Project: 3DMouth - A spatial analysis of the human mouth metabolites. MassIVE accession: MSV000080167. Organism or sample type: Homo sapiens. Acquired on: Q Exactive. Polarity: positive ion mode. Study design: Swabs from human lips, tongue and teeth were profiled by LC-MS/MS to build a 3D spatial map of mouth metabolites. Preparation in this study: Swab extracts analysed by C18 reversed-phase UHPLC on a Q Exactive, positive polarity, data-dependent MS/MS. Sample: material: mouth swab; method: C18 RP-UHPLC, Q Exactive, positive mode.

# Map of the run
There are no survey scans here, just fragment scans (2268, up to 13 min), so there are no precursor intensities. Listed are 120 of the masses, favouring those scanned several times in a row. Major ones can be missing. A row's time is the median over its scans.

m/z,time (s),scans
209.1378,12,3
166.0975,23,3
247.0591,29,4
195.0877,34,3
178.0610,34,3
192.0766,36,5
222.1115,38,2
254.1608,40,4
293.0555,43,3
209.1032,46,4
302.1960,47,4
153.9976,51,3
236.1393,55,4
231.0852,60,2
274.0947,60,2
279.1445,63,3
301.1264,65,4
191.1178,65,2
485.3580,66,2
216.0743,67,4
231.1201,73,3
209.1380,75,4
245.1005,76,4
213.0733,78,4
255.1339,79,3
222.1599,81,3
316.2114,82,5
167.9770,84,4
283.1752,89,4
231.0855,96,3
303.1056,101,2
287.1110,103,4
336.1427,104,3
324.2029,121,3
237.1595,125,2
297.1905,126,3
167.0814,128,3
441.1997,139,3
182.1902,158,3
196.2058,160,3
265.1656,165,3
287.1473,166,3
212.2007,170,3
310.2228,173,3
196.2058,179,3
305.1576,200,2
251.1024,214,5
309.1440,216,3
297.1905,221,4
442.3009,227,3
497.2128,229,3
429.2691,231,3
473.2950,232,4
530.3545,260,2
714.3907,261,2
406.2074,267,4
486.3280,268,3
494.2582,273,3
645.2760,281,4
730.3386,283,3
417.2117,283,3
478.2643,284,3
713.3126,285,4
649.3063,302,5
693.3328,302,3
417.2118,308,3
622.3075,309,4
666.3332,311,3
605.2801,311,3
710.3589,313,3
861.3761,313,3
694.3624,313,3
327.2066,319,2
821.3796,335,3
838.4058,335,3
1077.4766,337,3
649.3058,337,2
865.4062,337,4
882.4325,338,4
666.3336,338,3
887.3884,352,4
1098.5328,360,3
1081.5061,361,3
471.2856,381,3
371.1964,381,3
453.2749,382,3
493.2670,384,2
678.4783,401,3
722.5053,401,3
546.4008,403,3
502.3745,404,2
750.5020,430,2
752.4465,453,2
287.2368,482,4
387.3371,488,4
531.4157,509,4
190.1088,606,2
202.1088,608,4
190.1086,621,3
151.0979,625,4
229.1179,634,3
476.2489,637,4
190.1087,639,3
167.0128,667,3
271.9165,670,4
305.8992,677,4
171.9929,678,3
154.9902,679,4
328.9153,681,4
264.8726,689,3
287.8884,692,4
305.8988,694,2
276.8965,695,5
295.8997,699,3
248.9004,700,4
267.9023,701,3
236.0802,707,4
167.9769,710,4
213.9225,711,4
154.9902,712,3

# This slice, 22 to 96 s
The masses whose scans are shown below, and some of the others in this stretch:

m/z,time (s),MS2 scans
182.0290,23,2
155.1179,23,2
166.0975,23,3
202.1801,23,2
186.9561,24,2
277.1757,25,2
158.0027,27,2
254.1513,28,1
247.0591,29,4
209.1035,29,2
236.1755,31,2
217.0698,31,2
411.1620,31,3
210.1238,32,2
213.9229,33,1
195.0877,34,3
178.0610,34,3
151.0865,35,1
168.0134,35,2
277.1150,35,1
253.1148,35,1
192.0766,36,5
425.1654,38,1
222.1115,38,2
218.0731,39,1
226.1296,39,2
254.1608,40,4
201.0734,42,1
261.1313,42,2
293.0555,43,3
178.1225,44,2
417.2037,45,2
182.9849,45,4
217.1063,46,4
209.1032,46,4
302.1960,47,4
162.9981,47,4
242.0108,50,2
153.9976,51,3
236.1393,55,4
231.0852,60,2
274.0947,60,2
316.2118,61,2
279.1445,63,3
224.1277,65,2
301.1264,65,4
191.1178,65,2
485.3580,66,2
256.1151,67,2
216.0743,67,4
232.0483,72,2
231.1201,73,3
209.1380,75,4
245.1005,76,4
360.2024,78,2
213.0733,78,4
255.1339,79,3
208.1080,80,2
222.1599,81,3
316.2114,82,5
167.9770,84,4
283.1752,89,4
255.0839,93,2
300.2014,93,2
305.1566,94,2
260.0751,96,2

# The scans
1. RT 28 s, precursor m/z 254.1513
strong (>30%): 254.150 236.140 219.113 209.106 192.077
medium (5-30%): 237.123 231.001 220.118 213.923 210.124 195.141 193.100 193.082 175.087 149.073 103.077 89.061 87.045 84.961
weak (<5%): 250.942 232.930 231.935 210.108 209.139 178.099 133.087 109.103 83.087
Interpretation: Candidate ion formulas, none certain: C12H20N3O3+, score 0.15. Small ions: 103.077 C5H11O2+, 89.061 C4H9O2+, 87.045 C4H7O2+, 83.087 C6H11+.

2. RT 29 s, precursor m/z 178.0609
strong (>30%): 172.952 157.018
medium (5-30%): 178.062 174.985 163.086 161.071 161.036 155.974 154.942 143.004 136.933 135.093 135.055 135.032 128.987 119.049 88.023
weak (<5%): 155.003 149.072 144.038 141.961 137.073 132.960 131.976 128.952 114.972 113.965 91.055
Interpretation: Ion C8H8N3O2+, likely [M+H]+ of C8H7N3O2; structure open. Some main peaks are unassigned, so the spectrum may be mixed.

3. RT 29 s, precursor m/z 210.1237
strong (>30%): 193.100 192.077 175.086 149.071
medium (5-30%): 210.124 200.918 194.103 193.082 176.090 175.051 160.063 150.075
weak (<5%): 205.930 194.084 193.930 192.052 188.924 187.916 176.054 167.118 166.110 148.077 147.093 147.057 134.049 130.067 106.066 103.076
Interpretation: Composition C10H16N3O2+; not identified further. A better scan would help confirm this.

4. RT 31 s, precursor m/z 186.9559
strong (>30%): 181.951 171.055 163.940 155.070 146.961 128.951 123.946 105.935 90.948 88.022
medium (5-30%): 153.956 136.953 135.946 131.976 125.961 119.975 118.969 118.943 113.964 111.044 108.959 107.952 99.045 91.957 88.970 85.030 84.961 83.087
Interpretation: Reads as inorganic or metal-containing ion.

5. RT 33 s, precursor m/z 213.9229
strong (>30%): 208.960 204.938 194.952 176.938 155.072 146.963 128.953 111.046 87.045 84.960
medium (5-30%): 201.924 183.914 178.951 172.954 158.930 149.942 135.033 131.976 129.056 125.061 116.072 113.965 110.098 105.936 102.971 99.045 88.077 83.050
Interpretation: Probably not a sample metabolite as such: iron adduct ion, FeC5H3N2O2Cl+.

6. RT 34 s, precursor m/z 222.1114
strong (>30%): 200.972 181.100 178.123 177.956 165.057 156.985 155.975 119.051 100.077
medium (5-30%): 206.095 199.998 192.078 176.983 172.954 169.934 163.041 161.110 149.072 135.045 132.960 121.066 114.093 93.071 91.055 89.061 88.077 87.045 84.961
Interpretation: Precursor loses CO2 to 178.123. Small ions: 114.093 C6H12NO+, 100.077 C5H10NO+, 93.071 C7H9+, 89.061 C4H9O2+, 88.077 C4H10NO+, 87.045 C4H7O2+.

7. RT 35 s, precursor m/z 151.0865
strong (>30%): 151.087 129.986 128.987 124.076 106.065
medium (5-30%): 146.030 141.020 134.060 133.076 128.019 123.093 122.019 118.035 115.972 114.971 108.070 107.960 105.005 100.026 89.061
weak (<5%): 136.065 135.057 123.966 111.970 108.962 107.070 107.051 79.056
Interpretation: Ion C8H11N2O+, likely [M+H]+ of C8H10N2O; structure open.

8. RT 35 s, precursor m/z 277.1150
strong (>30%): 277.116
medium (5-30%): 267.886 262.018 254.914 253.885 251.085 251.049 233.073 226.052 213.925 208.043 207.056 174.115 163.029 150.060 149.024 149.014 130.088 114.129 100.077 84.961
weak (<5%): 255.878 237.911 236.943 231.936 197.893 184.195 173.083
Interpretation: Probably not a sample metabolite as such: calcium adduct ion, CaC11H25O3S+.

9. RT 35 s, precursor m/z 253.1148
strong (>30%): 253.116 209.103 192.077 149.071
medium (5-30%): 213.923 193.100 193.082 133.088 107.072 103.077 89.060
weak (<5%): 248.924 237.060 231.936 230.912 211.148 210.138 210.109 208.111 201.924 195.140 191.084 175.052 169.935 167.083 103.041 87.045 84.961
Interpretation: Small ions: 89.060 C4H9O2+.

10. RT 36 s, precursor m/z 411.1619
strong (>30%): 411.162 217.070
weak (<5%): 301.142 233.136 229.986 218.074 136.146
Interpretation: [M+Na]+ of C18H28O9; best candidate, uncertain: 1,4,7,14,17-pentaoxacyclotricosane-8,13,18,23-tetrone, O=C1CCCCC(=O)OCCOC(=O)CCCCC(=O)OCCOCCO1. Another ion of the same compound would help confirm this.

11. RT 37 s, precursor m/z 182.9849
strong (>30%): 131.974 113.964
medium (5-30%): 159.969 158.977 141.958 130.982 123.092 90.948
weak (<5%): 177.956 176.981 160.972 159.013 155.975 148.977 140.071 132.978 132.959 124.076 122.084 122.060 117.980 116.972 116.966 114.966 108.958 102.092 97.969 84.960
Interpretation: Reads as inorganic or metal-containing ion.

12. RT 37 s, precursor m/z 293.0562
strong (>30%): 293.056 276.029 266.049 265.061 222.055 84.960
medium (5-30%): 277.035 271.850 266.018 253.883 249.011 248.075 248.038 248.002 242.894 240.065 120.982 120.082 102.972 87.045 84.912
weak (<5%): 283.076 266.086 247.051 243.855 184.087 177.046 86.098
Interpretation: Probably not a sample metabolite as such: iron adduct ion, FeC10H18N2O3Na+.

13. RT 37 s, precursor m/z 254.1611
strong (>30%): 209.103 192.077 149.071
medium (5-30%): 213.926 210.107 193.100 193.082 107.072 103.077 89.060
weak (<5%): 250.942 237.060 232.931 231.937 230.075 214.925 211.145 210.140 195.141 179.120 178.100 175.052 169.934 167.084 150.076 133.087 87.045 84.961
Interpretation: Precursor loses C2H7N to 209.103. Small ions: 103.077 C5H11O2+, 89.060 C4H9O2+.

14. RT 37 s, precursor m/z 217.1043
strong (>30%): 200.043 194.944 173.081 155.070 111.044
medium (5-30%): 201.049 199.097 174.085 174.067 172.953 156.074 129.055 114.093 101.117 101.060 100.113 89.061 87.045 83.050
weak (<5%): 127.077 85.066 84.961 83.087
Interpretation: Best ion formula, uncertain: C9H14N4NaO+. A better scan would help confirm this.

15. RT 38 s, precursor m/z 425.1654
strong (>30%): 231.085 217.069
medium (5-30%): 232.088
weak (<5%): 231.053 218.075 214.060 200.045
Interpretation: Candidate ion formulas, none certain: C22H25N4O3S+, score 0.09.

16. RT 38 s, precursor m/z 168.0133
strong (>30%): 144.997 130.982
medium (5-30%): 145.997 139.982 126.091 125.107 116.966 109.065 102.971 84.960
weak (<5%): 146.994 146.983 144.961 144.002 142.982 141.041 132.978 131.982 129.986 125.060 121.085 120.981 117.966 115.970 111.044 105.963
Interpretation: Reads as inorganic or metal-containing ion. A better scan would help confirm this.

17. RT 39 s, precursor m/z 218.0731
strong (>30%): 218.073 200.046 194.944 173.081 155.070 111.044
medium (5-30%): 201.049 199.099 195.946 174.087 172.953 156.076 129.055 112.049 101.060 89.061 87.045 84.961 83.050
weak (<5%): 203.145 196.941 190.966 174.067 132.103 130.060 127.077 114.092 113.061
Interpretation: Not annotated.

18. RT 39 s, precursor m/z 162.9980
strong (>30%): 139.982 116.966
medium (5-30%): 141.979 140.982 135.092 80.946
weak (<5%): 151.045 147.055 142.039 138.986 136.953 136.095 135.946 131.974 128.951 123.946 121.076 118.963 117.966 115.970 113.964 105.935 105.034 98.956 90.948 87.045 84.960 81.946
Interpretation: Reads as inorganic or metal-containing ion.

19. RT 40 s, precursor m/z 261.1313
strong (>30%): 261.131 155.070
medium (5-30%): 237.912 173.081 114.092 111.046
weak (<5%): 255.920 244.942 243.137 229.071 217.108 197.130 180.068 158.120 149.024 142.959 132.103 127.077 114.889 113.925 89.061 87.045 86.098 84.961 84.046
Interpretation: Tentatively pentaethylene glycol, OCCOCCOCCOCCOCCO or a related isomer (C10H22O6, [M+Na]+). Another ion of the same compound would help confirm this.
Peak formulas, by exact mass: 89.061 = C4H9O2+ (loss of C6H13NaO4) | 111.046 = C6H7O2+ | 127.077 = C7H11O2+ | 173.081 = C8H13O4+ | 261.131 = C10H22NaO6+ (precursor)

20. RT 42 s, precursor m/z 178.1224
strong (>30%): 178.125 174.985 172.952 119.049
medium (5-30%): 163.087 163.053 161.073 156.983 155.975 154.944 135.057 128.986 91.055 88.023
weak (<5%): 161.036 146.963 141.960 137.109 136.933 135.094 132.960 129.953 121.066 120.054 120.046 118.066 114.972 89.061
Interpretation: Precursor loses C3H9N to 119.049. Small ions: 91.055 C7H7+.

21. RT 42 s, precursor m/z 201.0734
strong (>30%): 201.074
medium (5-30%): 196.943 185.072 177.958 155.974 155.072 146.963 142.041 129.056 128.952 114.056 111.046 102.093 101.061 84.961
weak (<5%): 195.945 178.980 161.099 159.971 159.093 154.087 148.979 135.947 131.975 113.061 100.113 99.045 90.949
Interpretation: Best ion formula, uncertain: C7H14NaO5+. The call may need more than this one scan.

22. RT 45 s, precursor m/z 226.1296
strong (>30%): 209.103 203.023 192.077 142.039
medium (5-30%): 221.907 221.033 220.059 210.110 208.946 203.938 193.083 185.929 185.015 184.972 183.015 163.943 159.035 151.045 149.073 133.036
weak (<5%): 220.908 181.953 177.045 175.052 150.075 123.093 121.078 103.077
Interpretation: Best ion formula, uncertain: C9H16N5O2+. Some main peaks are unassigned, so the spectrum may be mixed.

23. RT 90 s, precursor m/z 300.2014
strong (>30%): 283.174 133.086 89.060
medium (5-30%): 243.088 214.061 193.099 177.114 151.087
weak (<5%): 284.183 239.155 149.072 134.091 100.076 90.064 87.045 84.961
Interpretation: C12H26O7, seen as [M+NH4]+; assigned to Hexaethylene glycol, OCCOCCOCCOCCOCCOCCO. Likely class: Organooxygen compounds.
Peak formulas, by exact mass: 89.060 = C4H9O2+ (*CCOCCO) | 283.174 = C12H27O7+ (loss of NH3)
Ranked candidates for C12H26O7 [M+NH4]+: 92% Hexaethylene glycol, OCCOCCOCCOCCOCCOCCO | 8% not listed

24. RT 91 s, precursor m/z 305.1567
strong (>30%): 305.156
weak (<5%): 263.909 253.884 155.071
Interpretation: Appears at about the same time as scan 23, and the two masses fit one molecule, C12H26O7, as [M+NH4]+ there and [M+Na]+ here. The ion is then C12H26NaO7+.

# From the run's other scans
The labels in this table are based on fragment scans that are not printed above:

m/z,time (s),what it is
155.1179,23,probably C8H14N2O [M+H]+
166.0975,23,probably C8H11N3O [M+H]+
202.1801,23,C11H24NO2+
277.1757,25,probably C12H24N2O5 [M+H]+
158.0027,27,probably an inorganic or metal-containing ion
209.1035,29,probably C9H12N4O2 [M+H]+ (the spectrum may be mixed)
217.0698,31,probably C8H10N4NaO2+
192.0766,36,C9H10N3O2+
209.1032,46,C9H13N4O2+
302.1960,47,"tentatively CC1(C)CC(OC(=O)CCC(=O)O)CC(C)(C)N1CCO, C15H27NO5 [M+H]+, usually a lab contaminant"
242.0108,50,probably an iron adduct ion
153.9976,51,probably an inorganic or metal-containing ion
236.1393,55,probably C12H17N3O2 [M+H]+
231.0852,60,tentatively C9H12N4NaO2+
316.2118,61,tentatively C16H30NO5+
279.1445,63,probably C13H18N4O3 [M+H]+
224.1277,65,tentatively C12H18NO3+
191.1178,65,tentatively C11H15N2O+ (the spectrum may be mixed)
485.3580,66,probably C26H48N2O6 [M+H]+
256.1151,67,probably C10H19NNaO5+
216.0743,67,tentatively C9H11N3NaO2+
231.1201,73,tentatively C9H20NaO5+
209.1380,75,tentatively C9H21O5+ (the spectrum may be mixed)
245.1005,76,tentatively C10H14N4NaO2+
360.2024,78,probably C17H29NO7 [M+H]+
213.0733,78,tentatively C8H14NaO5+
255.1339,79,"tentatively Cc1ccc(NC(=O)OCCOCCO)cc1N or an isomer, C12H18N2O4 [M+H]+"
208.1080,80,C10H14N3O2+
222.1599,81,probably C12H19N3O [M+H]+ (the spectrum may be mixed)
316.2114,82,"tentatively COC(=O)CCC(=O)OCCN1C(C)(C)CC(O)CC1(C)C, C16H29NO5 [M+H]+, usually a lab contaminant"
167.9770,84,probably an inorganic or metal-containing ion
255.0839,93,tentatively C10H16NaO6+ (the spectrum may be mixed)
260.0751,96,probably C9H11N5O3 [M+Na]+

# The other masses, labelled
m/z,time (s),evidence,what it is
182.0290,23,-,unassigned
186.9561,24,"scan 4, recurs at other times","probably an inorganic or metal-containing ion (perhaps background, or a peak's tail)"
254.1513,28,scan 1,unassigned
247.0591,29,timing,probably [M+K]+ of the molecule that gives 209.1035 (C9H12N4O2)
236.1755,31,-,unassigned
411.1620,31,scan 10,"tentatively 1,4,7,14,17-pentaoxacyclotricosane-8,13,18,23-tetrone, C18H28O9 [M+Na]+, usually a lab contaminant"
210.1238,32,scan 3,probably C10H16N3O2+
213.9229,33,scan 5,probably an iron adduct ion
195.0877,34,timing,probably [M+NH4]+ of the molecule that gives 178.0610 (C8H7N3O2)
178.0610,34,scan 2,probably C8H7N3O2 [M+H]+ (the spectrum may be mixed)
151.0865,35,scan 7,probably C8H10N2O [M+H]+
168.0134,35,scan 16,probably an inorganic or metal-containing ion
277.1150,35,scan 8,probably a calcium adduct ion
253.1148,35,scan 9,unassigned
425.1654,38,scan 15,unassigned
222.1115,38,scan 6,unassigned
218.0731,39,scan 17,unassigned
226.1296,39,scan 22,tentatively C9H16N5O2+ (the spectrum may be mixed)
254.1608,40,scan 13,unassigned
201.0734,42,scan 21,tentatively C7H14NaO5+
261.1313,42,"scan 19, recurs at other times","tentatively pentaethylene glycol or an isomer, C10H22O6 [M+Na]+, usually a lab contaminant (perhaps background, or a peak's tail)"
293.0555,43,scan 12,probably an iron adduct ion
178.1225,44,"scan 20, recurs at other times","unassigned (perhaps background, or a peak's tail)"
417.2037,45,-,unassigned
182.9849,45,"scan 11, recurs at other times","probably an inorganic or metal-containing ion (perhaps background, or a peak's tail)"
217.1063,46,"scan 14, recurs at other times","tentatively C9H14N4NaO+ (perhaps background, or a peak's tail)"
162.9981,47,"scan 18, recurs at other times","probably an inorganic or metal-containing ion (perhaps background, or a peak's tail)"
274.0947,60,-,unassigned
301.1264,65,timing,probably [M+Na]+ of the molecule that gives 279.1445 (C13H18N4O3)
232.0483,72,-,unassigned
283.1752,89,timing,"probably [M+H]+ of the molecule that gives 300.2014 (Hexaethylene glycol), usually a lab contaminant"
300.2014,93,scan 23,"Hexaethylene glycol, C12H26O7 [M+NH4]+, usually a lab contaminant"
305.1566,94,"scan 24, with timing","probably [M+Na]+ of the molecule that gives 300.2014 (Hexaethylene glycol), usually a lab contaminant"

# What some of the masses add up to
- At 29 s, 2 masses probably come from one molecule, C9H12N4O2: 209.1035 [M+H]+ and 247.0591 [M+K]+.
- At 34 s, 2 masses probably come from one molecule, C8H7N3O2: 178.0610 [M+H]+ and 195.0877 [M+NH4]+.
- At 63 s, 2 masses probably come from one molecule, C13H18N4O3: 279.1445 [M+H]+ and 301.1264 [M+Na]+.
- At 93 s, 3 masses probably come from one molecule, Hexaethylene glycol (C12H26O7), usually a lab contaminant: 300.2014 [M+NH4]+, 283.1752 [M+H]+ and 305.1566 [M+Na]+.